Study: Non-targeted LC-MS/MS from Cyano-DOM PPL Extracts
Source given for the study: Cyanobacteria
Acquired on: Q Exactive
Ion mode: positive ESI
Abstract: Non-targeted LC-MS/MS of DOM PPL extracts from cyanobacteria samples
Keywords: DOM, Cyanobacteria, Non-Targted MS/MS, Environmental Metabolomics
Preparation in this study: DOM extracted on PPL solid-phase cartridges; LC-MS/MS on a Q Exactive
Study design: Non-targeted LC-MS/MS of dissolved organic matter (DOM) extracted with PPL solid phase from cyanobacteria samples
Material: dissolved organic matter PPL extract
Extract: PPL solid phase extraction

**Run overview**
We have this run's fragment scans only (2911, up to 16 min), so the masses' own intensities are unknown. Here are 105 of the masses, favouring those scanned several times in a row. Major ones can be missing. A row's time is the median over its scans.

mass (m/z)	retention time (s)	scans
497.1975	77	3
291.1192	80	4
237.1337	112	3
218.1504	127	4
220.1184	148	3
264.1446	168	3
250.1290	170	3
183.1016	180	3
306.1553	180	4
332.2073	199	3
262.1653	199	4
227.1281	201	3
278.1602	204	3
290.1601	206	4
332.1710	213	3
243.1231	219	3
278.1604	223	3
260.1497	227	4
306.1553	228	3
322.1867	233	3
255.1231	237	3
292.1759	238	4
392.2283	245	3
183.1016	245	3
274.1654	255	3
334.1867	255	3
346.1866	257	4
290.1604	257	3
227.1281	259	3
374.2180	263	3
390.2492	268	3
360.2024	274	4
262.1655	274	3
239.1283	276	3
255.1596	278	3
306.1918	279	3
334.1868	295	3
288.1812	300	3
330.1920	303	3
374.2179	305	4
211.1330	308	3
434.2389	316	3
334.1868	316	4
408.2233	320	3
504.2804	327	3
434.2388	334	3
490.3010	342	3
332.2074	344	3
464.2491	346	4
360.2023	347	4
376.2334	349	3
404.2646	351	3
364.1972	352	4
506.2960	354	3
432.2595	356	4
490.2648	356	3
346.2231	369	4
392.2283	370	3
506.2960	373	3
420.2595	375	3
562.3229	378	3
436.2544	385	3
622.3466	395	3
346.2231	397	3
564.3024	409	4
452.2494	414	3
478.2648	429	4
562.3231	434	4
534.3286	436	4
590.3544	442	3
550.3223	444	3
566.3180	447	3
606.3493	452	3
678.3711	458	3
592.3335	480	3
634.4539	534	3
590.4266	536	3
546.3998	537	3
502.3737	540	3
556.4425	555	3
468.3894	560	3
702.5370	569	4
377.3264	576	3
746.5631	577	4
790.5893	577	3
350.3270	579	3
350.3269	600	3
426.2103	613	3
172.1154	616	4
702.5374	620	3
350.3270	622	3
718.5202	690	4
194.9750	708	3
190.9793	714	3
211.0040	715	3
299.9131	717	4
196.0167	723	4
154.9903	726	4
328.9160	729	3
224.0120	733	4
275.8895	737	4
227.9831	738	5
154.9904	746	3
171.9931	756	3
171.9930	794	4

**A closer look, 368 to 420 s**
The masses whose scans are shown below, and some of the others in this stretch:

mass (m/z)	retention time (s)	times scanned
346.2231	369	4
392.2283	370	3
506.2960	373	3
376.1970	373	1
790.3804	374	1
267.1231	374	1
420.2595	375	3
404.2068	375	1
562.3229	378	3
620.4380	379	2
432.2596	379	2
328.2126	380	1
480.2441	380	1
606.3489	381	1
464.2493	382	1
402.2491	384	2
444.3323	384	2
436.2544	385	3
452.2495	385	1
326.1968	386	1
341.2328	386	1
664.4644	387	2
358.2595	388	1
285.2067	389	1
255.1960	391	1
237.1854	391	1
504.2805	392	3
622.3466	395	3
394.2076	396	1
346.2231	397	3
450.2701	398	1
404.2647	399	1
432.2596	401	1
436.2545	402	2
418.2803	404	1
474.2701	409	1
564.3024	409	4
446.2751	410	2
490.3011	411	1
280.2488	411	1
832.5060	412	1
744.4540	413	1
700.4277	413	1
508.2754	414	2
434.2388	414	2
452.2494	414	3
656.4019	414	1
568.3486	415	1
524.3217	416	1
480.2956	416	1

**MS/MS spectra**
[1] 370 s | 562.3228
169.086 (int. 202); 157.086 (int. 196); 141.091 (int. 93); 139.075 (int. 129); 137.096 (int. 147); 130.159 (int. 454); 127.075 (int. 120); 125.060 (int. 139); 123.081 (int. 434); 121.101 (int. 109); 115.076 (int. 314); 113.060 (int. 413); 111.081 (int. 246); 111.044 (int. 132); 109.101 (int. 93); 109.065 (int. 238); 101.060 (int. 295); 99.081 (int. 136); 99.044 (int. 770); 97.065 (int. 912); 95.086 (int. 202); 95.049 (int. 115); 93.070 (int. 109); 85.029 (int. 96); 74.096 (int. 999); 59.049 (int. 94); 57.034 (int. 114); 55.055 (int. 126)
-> Ion formula probably C27H48NO11+.
Fragment ions: 169.086 C9H13O3+; 157.086 C8H13O3+; 141.091 C8H13O2+; 139.075 C8H11O2+; 137.096 C9H13O+; 127.075 C7H11O2+; 125.060 C7H9O2+; 121.101 C9H13+; 115.076 C6H11O2+; 113.060 C6H9O2+; 111.081 C7H11O+; 111.044 C6H7O2+; 109.101 C8H13+; 109.065 C7H9O+; 101.060 C5H9O2+; 99.081 C6H11O+; 99.044 C5H7O2+; 97.065 C6H9O+; 95.086 C7H11+; 95.049 C6H7O+; 93.070 C7H9+; 85.029 C4H5O2+; 59.049 C3H7O+; 57.034 C3H5O+; 55.055 C4H7+

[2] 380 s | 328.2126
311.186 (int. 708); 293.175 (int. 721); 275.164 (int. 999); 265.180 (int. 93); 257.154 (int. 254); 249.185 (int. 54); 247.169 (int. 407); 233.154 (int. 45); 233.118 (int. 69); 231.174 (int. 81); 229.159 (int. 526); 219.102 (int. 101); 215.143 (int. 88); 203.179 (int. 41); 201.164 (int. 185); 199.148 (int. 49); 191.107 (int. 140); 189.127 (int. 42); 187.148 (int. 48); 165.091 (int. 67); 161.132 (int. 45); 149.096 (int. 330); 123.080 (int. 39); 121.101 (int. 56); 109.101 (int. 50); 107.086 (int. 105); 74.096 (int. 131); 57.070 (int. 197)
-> Ion formula C17H30NO5+; adduct and structure open.
Fragment ions: 311.186 C17H27O5+ loss of NH3; 293.175 C17H25O4+ loss of H2O + NH3; 275.164 C17H23O3+ loss of 2 H2O + NH3; 265.180 C16H25O3+ loss of CH5NO2; 257.154 C17H21O2+; 249.185 C16H25O2+ loss of CH5NO3; 247.169 C16H23O2+; 233.154 C15H21O2+; 233.118 C14H17O3+; 231.174 C16H23O+; 229.159 C16H21O+; 215.143 C15H19O+; 203.179 C15H23+; 201.164 C15H21+; 199.148 C15H19+; 187.148 C14H19+; 165.091 C10H13O2+; 161.132 C12H17+; 149.096 C10H13O+; 121.101 C9H13+; 109.101 C8H13+; 107.086 C8H11+; 57.070 C4H9+

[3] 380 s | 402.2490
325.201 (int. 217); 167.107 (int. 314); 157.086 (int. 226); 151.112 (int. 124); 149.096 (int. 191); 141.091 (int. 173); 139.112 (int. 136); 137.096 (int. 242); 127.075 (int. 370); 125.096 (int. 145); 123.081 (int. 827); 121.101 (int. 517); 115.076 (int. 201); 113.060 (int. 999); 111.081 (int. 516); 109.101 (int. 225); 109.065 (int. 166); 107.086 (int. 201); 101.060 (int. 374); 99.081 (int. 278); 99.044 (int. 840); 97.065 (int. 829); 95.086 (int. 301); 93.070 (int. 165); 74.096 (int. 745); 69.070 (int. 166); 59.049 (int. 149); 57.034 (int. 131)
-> Ion formula probably C20H36NO7+.
Fragment ions: 325.201 C18H29O5+ loss of C2H7NO2; 167.107 C10H15O2+; 157.086 C8H13O3+; 151.112 C10H15O+; 149.096 C10H13O+; 141.091 C8H13O2+; 139.112 C9H15O+; 137.096 C9H13O+; 127.075 C7H11O2+; 125.096 C8H13O+; 121.101 C9H13+; 115.076 C6H11O2+; 113.060 C6H9O2+; 111.081 C7H11O+; 109.101 C8H13+; 109.065 C7H9O+; 107.086 C8H11+; 101.060 C5H9O2+; 99.081 C6H11O+; 99.044 C5H7O2+; 97.065 C6H9O+; 95.086 C7H11+; 93.070 C7H9+; 69.070 C5H9+; 59.049 C3H7O+; 57.034 C3H5O+

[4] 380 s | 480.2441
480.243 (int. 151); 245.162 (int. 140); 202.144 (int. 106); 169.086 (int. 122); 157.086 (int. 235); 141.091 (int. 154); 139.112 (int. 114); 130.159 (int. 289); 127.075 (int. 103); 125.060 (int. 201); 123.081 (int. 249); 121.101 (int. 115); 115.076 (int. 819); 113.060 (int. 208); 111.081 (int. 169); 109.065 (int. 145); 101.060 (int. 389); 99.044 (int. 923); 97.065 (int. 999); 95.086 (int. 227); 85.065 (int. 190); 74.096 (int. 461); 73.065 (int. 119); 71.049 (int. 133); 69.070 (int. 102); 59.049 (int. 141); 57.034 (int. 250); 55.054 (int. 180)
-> Ion formula probably C21H38NO11+.
Fragment ions: 480.243 C21H38NO11+ precursor; 202.144 C10H20NO3+; 169.086 C9H13O3+; 157.086 C8H13O3+; 141.091 C8H13O2+; 139.112 C9H15O+; 127.075 C7H11O2+; 125.060 C7H9O2+; 121.101 C9H13+; 115.076 C6H11O2+; 113.060 C6H9O2+; 111.081 C7H11O+; 109.065 C7H9O+; 101.060 C5H9O2+; 99.044 C5H7O2+; 97.065 C6H9O+; 95.086 C7H11+; 85.065 C5H9O+; 73.065 C4H9O+; 71.049 C4H7O+; 69.070 C5H9+; 59.049 C3H7O+; 57.034 C3H5O+; 55.054 C4H7+

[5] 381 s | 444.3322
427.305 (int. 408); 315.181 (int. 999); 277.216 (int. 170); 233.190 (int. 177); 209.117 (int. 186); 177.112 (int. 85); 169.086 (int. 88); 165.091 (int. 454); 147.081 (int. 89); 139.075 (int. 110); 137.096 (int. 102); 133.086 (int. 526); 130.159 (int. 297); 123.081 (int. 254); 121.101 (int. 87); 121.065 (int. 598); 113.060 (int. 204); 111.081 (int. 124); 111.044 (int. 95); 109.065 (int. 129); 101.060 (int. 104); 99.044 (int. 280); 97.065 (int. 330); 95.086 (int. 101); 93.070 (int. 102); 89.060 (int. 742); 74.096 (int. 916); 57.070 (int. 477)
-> Ion formula C24H46NO6+; adduct and structure open.
Fragment ions: 427.305 C24H43O6+ loss of NH3; 315.181 C16H27O6+; 233.190 C16H25O+; 209.117 C12H17O3+; 169.086 C9H13O3+; 165.091 C10H13O2+; 147.081 C10H11O+; 139.075 C8H11O2+; 137.096 C9H13O+; 121.101 C9H13+; 121.065 C8H9O+; 113.060 C6H9O2+; 111.081 C7H11O+; 111.044 C6H7O2+; 109.065 C7H9O+; 101.060 C5H9O2+; 99.044 C5H7O2+; 97.065 C6H9O+; 95.086 C7H11+; 93.070 C7H9+; 57.070 C4H9+

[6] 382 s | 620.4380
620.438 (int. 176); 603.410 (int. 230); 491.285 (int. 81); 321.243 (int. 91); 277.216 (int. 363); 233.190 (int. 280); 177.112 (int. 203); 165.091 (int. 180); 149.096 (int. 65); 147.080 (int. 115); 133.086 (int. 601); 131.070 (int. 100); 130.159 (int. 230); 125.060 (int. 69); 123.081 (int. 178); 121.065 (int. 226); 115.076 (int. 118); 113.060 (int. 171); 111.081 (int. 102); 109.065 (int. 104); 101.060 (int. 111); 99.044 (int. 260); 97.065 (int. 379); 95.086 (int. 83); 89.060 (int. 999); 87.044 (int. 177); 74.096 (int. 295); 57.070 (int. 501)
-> Ion formula C32H62NO10+; adduct and structure open.
Fragment ions: 620.438 C32H62NO10+ precursor; 603.410 C32H59O10+ loss of NH3; 491.285 C24H43O10+; 321.243 C20H33O3+; 277.216 C18H29O2+; 233.190 C16H25O+; 177.112 C8H17O4+; 165.091 C10H13O2+; 149.096 C10H13O+; 147.080 C10H11O+; 133.086 C6H13O3+; 131.070 C6H11O3+; 125.060 C7H9O2+; 121.065 C8H9O+; 115.076 C6H11O2+; 113.060 C6H9O2+; 111.081 C7H11O+; 109.065 C7H9O+; 101.060 C5H9O2+; 99.044 C5H7O2+; 97.065 C6H9O+; 95.086 C7H11+; 89.060 C4H9O2+; 87.044 C4H7O2+; 57.070 C4H9+

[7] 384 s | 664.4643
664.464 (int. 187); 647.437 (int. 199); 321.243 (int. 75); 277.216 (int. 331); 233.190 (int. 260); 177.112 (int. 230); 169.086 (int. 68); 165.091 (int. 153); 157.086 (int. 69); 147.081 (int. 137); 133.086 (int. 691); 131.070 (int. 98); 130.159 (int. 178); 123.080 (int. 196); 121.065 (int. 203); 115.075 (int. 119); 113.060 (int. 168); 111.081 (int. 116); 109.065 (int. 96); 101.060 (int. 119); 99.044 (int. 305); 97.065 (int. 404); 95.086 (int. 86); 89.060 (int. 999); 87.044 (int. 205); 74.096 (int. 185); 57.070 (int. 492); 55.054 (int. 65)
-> Ion C34H66NO11+, likely [M+NH4]+ of C34H62O11; structure open.
Ranked candidates for C34H62O11 [M+NH4]+: Oxtoxynol-10, CC(C)(C)CC(C)(C)c1ccc(OCCOCCOCCOCCOCCOCCOCCOCCOCCOCCO)cc1: 0.48; CCCCCCCCc1ccc(OCCOCCOCCOCCOCCOCCOCCOCCOCCOCCO)cc1: 0.10; none of these: 0.42
Fragment ions: 664.464 C34H66NO11+ precursor; 647.437 C34H63O11+ loss of NH3; 321.243 C20H33O3+; 277.216 C18H29O2+; 233.190 C16H25O+; 177.112 C8H17O4+; 169.086 C9H13O3+; 165.091 C10H13O2+; 157.086 C8H13O3+; 147.081 C10H11O+; 133.086 C6H13O3+; 131.070 C6H11O3+; 121.065 C8H9O+; 115.075 C6H11O2+; 113.060 C6H9O2+; 111.081 C7H11O+; 109.065 C7H9O+; 101.060 C5H9O2+; 99.044 C5H7O2+; 97.065 C6H9O+; 95.086 C7H11+; 89.060 C4H9O2+; 87.044 C4H7O2+; 57.070 C4H9+; 55.054 C4H7+

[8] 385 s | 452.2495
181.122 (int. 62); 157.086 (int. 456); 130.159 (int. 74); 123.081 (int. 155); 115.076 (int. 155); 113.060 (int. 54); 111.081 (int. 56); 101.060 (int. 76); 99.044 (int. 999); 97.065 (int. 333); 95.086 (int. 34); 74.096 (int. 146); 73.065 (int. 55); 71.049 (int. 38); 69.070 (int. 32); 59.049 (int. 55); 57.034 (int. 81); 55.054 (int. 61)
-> Low-mass fragments fit 130.159 C8H20N+, 74.096 C4H12N+, 59.049 C3H7O+, 57.034 C3H5O+, 55.054 C4H7+. Ranked ion formulas (unconfirmed): C20H38NO10+ 0.49; C24H38NO5S+ 0.10.

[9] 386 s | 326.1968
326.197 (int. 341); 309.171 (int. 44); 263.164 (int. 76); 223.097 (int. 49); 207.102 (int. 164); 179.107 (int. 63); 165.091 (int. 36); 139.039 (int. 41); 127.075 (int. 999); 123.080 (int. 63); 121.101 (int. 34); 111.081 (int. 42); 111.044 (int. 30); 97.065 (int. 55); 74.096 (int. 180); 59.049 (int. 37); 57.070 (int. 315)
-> Ion formula probably C17H28NO5+.
Fragment ions: 326.197 C17H28NO5+ precursor; 309.171 C17H25O5+ loss of NH3; 263.164 C16H23O3+ loss of CH5NO2; 223.097 C12H15O4+; 207.102 C12H15O3+; 179.107 C11H15O2+; 139.039 C7H7O3+; 127.075 C7H11O2+; 111.081 C7H11O+; 97.065 C6H9O+; 57.070 C4H9+

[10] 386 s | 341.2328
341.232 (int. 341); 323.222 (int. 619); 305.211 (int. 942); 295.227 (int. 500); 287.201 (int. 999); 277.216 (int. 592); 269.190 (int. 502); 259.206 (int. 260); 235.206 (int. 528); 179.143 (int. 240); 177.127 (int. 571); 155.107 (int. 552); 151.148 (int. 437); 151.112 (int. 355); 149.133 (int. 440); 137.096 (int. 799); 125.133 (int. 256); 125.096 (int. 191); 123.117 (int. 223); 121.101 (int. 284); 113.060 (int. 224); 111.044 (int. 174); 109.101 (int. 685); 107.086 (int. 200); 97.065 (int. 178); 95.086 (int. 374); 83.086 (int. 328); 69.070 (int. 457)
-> Ion formula C19H33O5+; adduct and structure open.
Fragment ions: 341.232 C19H33O5+ precursor; 323.222 C19H31O4+ loss of H2O; 305.211 C19H29O3+ loss of 2 H2O; 295.227 C18H31O3+ loss of CH2O2; 287.201 C19H27O2+ loss of 3 H2O; 277.216 C18H29O2+ loss of CH2O2 + H2O; 269.190 C19H25O+; 259.206 C18H27O+; 235.206 C16H27O+; 179.143 C12H19O+; 177.127 C12H17O+; 155.107 C9H15O2+; 151.148 C11H19+; 151.112 C10H15O+; 149.133 C11H17+; 137.096 C9H13O+; 125.133 C9H17+; 125.096 C8H13O+; 123.117 C9H15+; 121.101 C9H13+; 113.060 C6H9O2+; 111.044 C6H7O2+; 109.101 C8H13+; 107.086 C8H11+; 97.065 C6H9O+; 95.086 C7H11+; 83.086 C6H11+; 69.070 C5H9+

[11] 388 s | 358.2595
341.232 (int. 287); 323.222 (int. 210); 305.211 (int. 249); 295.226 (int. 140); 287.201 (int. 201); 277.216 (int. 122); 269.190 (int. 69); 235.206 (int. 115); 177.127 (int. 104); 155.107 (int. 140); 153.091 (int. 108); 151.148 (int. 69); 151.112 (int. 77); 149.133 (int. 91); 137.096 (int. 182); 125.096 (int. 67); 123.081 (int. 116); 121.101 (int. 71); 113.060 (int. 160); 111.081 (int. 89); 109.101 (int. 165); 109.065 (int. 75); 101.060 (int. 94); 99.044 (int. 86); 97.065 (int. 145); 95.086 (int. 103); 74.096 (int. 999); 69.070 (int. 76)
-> Ion formula C19H36NO5+; adduct and structure open.
Fragment ions: 341.232 C19H33O5+ loss of NH3; 323.222 C19H31O4+ loss of H2O + NH3; 305.211 C19H29O3+ loss of 2 H2O + NH3; 295.226 C18H31O3+ loss of CH5NO2; 287.201 C19H27O2+; 277.216 C18H29O2+; 269.190 C19H25O+; 235.206 C16H27O+; 177.127 C12H17O+; 155.107 C9H15O2+; 153.091 C9H13O2+; 151.148 C11H19+; 151.112 C10H15O+; 149.133 C11H17+; 137.096 C9H13O+; 125.096 C8H13O+; 121.101 C9H13+; 113.060 C6H9O2+; 111.081 C7H11O+; 109.101 C8H13+; 109.065 C7H9O+; 101.060 C5H9O2+; 99.044 C5H7O2+; 97.065 C6H9O+; 95.086 C7H11+; 69.070 C5H9+

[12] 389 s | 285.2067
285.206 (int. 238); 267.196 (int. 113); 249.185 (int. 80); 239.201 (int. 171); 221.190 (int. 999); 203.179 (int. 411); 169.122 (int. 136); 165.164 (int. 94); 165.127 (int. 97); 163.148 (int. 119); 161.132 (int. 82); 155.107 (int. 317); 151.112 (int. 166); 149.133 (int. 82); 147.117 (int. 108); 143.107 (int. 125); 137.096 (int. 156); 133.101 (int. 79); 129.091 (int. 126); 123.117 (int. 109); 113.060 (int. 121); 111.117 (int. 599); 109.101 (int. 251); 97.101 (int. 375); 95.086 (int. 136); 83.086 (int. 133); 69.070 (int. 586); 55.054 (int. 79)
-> Ion formula C16H29O4+; adduct and structure open.
Fragment ions: 285.206 C16H29O4+ precursor; 267.196 C16H27O3+ loss of H2O; 249.185 C16H25O2+ loss of 2 H2O; 239.201 C15H27O2+ loss of CH2O2; 221.190 C15H25O+ loss of CH2O2 + H2O; 203.179 C15H23+; 169.122 C10H17O2+; 165.164 C12H21+; 165.127 C11H17O+; 163.148 C12H19+; 155.107 C9H15O2+; 151.112 C10H15O+; 149.133 C11H17+; 147.117 C11H15+; 143.107 C8H15O2+; 137.096 C9H13O+; 133.101 C10H13+; 129.091 C7H13O2+; 123.117 C9H15+; 113.060 C6H9O2+; 111.117 C8H15+; 109.101 C8H13+; 97.101 C7H13+; 95.086 C7H11+; 83.086 C6H11+; 69.070 C5H9+; 55.054 C4H7+

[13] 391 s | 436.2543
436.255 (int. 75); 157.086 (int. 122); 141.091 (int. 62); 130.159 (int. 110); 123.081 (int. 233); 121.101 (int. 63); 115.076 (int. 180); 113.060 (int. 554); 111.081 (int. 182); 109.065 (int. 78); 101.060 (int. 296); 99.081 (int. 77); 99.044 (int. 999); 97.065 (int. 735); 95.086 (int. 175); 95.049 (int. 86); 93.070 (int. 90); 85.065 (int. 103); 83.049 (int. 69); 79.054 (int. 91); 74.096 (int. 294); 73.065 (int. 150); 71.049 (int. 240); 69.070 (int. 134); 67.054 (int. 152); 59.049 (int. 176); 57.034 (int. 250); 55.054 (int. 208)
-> Ion formula C20H38NO9+; adduct and structure open.
Fragment ions: 436.255 C20H38NO9+ precursor; 157.086 C8H13O3+; 141.091 C8H13O2+; 121.101 C9H13+; 115.076 C6H11O2+; 113.060 C6H9O2+; 111.081 C7H11O+; 109.065 C7H9O+; 101.060 C5H9O2+; 99.081 C6H11O+; 99.044 C5H7O2+; 97.065 C6H9O+; 95.086 C7H11+; 95.049 C6H7O+; 93.070 C7H9+; 85.065 C5H9O+; 83.049 C5H7O+; 79.054 C6H7+; 73.065 C4H9O+; 71.049 C4H7O+; 69.070 C5H9+; 67.054 C5H7+; 59.049 C3H7O+; 57.034 C3H5O+; 55.054 C4H7+

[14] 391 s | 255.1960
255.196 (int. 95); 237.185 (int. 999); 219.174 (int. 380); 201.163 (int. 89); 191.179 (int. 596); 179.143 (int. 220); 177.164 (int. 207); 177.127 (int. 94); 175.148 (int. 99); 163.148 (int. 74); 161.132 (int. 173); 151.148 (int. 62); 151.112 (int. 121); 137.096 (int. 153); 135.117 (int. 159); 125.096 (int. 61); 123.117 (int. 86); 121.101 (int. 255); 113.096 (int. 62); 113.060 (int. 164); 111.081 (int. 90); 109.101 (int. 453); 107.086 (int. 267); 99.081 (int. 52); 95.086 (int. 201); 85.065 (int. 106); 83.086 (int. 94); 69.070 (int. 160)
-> Ion formula C15H27O3+; adduct and structure open.
Fragment ions: 255.196 C15H27O3+ precursor; 237.185 C15H25O2+ loss of H2O; 219.174 C15H23O+ loss of 2 H2O; 201.163 C15H21+ loss of 3 H2O; 191.179 C14H23+ loss of CH2O2 + H2O; 179.143 C12H19O+ loss of C3H8O2; 177.164 C13H21+ loss of C2H6O3; 177.127 C12H17O+; 175.148 C13H19+; 163.148 C12H19+ loss of C3H8O3; 161.132 C12H17+; 151.148 C11H19+; 151.112 C10H15O+; 137.096 C9H13O+; 135.117 C10H15+; 125.096 C8H13O+; 123.117 C9H15+; 121.101 C9H13+; 113.096 C7H13O+; 113.060 C6H9O2+; 111.081 C7H11O+; 109.101 C8H13+; 107.086 C8H11+; 99.081 C6H11O+; 95.086 C7H11+; 85.065 C5H9O+; 83.086 C6H11+; 69.070 C5H9+

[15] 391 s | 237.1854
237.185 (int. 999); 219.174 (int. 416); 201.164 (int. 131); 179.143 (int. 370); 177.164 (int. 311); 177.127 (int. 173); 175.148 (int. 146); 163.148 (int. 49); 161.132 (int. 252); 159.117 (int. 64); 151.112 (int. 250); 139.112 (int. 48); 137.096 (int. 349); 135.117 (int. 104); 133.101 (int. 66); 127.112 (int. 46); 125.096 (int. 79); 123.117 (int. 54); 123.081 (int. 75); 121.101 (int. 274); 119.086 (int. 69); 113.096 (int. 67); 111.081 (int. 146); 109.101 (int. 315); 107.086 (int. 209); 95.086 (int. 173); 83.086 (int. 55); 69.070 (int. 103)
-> Ion formula C15H25O2+; adduct and structure open. Likely class: Prenol lipids.
Fragment ions: 237.185 C15H25O2+ precursor; 219.174 C15H23O+ loss of H2O; 201.164 C15H21+ loss of 2 H2O; 179.143 C12H19O+ loss of C3H6O; 177.164 C13H21+ loss of C2H4O2; 177.127 C12H17O+ loss of C3H8O; 175.148 C13H19+ loss of C2H6O2; 163.148 C12H19+ loss of C3H6O2; 161.132 C12H17+ loss of C3H8O2; 159.117 C12H15+; 151.112 C10H15O+ loss of C5H10O; 139.112 C9H15O+ loss of C6H10O; 137.096 C9H13O+; 135.117 C10H15+; 133.101 C10H13+; 127.112 C8H15O+; 125.096 C8H13O+; 123.117 C9H15+; 121.101 C9H13+; 119.086 C9H11+; 113.096 C7H13O+; 111.081 C7H11O+; 109.101 C8H13+; 107.086 C8H11+; 95.086 C7H11+; 83.086 C6H11+; 69.070 C5H9+

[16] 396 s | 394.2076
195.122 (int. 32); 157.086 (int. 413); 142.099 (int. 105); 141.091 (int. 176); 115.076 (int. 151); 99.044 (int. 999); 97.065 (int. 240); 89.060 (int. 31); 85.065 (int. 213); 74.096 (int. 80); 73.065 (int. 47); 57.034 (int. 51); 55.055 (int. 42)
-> Ranked ion formulas (unconfirmed): C17H32NO9+ 0.57. Under C17H32NO9+: assigned ions: 157.086 C8H13O3+, 141.091 C8H13O2+, 115.076 C6H11O2+, 99.044 C5H7O2+, 97.065 C6H9O+, 85.065 C5H9O+, 73.065 C4H9O+, 57.034 C3H5O+, 55.055 C4H7+.

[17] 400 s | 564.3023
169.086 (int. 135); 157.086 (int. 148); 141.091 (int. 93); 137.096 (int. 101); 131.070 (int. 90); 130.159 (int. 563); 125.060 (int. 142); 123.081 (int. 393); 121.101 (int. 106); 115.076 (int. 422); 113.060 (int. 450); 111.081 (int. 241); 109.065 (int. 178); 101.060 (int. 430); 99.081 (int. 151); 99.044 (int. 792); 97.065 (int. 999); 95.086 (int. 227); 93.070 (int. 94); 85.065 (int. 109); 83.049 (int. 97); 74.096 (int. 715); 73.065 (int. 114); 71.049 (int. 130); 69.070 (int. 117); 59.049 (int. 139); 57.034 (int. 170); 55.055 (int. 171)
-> Low-mass fragments fit 130.159 C8H20N+, 121.101 C9H13+, 95.086 C7H11+, 93.070 C7H9+, 74.096 C4H12N+, 69.070 C5H9+, 59.049 C3H7O+, 57.034 C3H5O+, 55.055 C4H7+. Ranked ion formulas (unconfirmed): C26H46NO12+ 0.38.

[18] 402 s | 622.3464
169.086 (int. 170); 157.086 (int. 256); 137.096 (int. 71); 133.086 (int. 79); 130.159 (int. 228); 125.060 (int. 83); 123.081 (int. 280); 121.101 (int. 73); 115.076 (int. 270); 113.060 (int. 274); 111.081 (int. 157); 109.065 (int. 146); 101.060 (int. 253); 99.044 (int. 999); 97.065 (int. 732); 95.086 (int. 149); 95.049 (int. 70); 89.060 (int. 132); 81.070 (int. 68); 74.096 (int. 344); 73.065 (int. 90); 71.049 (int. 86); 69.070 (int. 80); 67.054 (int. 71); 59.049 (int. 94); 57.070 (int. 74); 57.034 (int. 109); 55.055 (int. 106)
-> Ion formula probably C29H52NO13+.
Fragment ions: 169.086 C9H13O3+; 157.086 C8H13O3+; 137.096 C9H13O+; 133.086 C6H13O3+; 125.060 C7H9O2+; 121.101 C9H13+; 115.076 C6H11O2+; 113.060 C6H9O2+; 111.081 C7H11O+; 109.065 C7H9O+; 101.060 C5H9O2+; 99.044 C5H7O2+; 97.065 C6H9O+; 95.086 C7H11+; 95.049 C6H7O+; 89.060 C4H9O2+; 81.070 C6H9+; 73.065 C4H9O+; 71.049 C4H7O+; 69.070 C5H9+; 67.054 C5H7+; 59.049 C3H7O+; 57.070 C4H9+; 57.034 C3H5O+; 55.055 C4H7+

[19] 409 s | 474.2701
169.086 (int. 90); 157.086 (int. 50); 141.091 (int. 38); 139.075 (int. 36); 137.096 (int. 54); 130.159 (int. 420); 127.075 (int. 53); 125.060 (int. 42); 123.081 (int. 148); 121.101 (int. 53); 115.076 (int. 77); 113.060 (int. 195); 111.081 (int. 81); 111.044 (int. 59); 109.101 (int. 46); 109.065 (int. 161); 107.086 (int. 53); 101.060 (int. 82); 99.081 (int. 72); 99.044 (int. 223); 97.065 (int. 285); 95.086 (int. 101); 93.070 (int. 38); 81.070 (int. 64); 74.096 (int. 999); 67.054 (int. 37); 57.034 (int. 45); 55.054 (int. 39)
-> Low-mass fragments fit 130.159 C8H20N+, 121.101 C9H13+, 107.086 C8H11+, 95.086 C7H11+, 81.070 C6H9+, 74.096 C4H12N+. Ranked ion formulas (unconfirmed): C23H40NO9+ 0.42.

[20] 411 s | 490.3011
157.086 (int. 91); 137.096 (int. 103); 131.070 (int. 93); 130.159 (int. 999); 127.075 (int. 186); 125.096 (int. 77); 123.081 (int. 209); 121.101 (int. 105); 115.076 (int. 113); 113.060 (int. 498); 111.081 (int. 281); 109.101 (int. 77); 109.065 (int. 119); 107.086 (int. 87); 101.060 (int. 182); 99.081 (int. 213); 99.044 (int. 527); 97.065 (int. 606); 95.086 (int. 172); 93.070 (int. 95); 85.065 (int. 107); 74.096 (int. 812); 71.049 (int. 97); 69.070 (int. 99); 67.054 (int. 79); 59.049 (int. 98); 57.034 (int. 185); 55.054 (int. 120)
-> Ion formula probably C24H44NO9+.
Fragment ions: 157.086 C8H13O3+; 137.096 C9H13O+; 131.070 C6H11O3+; 127.075 C7H11O2+; 125.096 C8H13O+; 121.101 C9H13+; 115.076 C6H11O2+; 113.060 C6H9O2+; 111.081 C7H11O+; 109.101 C8H13+; 109.065 C7H9O+; 107.086 C8H11+; 101.060 C5H9O2+; 99.081 C6H11O+; 99.044 C5H7O2+; 97.065 C6H9O+; 95.086 C7H11+; 93.070 C7H9+; 85.065 C5H9O+; 71.049 C4H7O+; 69.070 C5H9+; 67.054 C5H7+; 59.049 C3H7O+; 57.034 C3H5O+; 55.054 C4H7+

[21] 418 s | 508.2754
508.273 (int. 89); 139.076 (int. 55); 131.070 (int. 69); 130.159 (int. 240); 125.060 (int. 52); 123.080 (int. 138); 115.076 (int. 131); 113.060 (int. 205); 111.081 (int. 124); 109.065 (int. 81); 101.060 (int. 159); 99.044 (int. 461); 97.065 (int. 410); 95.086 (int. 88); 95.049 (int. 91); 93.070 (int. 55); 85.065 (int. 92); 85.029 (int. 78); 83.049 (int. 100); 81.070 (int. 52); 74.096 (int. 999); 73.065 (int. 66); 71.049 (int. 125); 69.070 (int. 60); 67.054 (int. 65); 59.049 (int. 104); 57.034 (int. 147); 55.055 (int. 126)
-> Ion formula probably C23H42NO11+.
Fragment ions: 508.273 C23H42NO11+ precursor; 139.076 C8H11O2+; 131.070 C6H11O3+; 125.060 C7H9O2+; 115.076 C6H11O2+; 113.060 C6H9O2+; 111.081 C7H11O+; 109.065 C7H9O+; 101.060 C5H9O2+; 99.044 C5H7O2+; 97.065 C6H9O+; 95.086 C7H11+; 95.049 C6H7O+; 93.070 C7H9+; 85.065 C5H9O+; 85.029 C4H5O2+; 83.049 C5H7O+; 81.070 C6H9+; 73.065 C4H9O+; 71.049 C4H7O+; 69.070 C5H9+; 67.054 C5H7+; 59.049 C3H7O+; 57.034 C3H5O+; 55.055 C4H7+

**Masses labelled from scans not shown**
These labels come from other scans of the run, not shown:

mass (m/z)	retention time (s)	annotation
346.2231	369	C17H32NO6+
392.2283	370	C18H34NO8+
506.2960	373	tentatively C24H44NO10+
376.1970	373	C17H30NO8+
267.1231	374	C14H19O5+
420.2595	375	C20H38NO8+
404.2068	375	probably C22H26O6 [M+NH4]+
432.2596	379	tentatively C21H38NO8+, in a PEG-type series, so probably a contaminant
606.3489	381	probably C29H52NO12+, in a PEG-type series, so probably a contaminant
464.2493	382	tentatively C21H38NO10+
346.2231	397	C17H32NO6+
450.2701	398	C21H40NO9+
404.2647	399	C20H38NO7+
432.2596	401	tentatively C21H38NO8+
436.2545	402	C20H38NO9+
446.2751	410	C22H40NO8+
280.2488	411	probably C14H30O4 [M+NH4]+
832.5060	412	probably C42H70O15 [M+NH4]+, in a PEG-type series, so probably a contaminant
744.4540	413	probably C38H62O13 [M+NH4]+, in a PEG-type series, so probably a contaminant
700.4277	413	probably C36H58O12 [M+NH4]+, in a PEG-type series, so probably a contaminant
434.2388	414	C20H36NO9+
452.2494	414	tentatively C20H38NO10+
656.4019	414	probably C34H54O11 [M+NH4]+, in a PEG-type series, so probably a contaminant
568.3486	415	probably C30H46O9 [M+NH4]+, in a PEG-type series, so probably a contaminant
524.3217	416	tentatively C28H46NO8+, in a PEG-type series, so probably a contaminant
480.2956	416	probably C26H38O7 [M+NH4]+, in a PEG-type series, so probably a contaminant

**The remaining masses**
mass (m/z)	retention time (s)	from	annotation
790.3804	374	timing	probably [2M+NH4]+ of the molecule that gives 404.2068 (C22H26O6)
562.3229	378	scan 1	tentatively C27H48NO11+, in a PEG-type series, so probably a contaminant
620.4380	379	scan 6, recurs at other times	C32H62NO10+ (perhaps background, or a peak's tail)
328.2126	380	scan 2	C17H30NO5+
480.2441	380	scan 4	tentatively C21H38NO11+
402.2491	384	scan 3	tentatively C20H36NO7+
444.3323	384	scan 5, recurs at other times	C24H46NO6+ (perhaps background, or a peak's tail)
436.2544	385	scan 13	C20H38NO9+
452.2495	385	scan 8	unknown
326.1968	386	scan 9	tentatively C17H28NO5+
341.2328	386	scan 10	C19H33O5+
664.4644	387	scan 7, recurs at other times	probably C34H62O11 [M+NH4]+ (perhaps background, or a peak's tail)
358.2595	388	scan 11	C19H36NO5+
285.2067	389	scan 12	C16H29O4+
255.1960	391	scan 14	C15H27O3+
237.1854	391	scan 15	C15H25O2+
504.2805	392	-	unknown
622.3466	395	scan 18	tentatively C29H52NO13+
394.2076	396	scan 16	unknown
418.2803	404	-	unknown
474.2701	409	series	probably a PEG-type polymer or detergent, one of a series with steps of C2H4O
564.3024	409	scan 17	unknown
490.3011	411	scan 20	tentatively C24H44NO9+
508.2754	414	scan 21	tentatively C23H42NO11+

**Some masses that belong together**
- At 375 s, 2 masses probably come from one molecule, C22H26O6: 404.2068 [M+NH4]+ and 790.3804 [2M+NH4]+.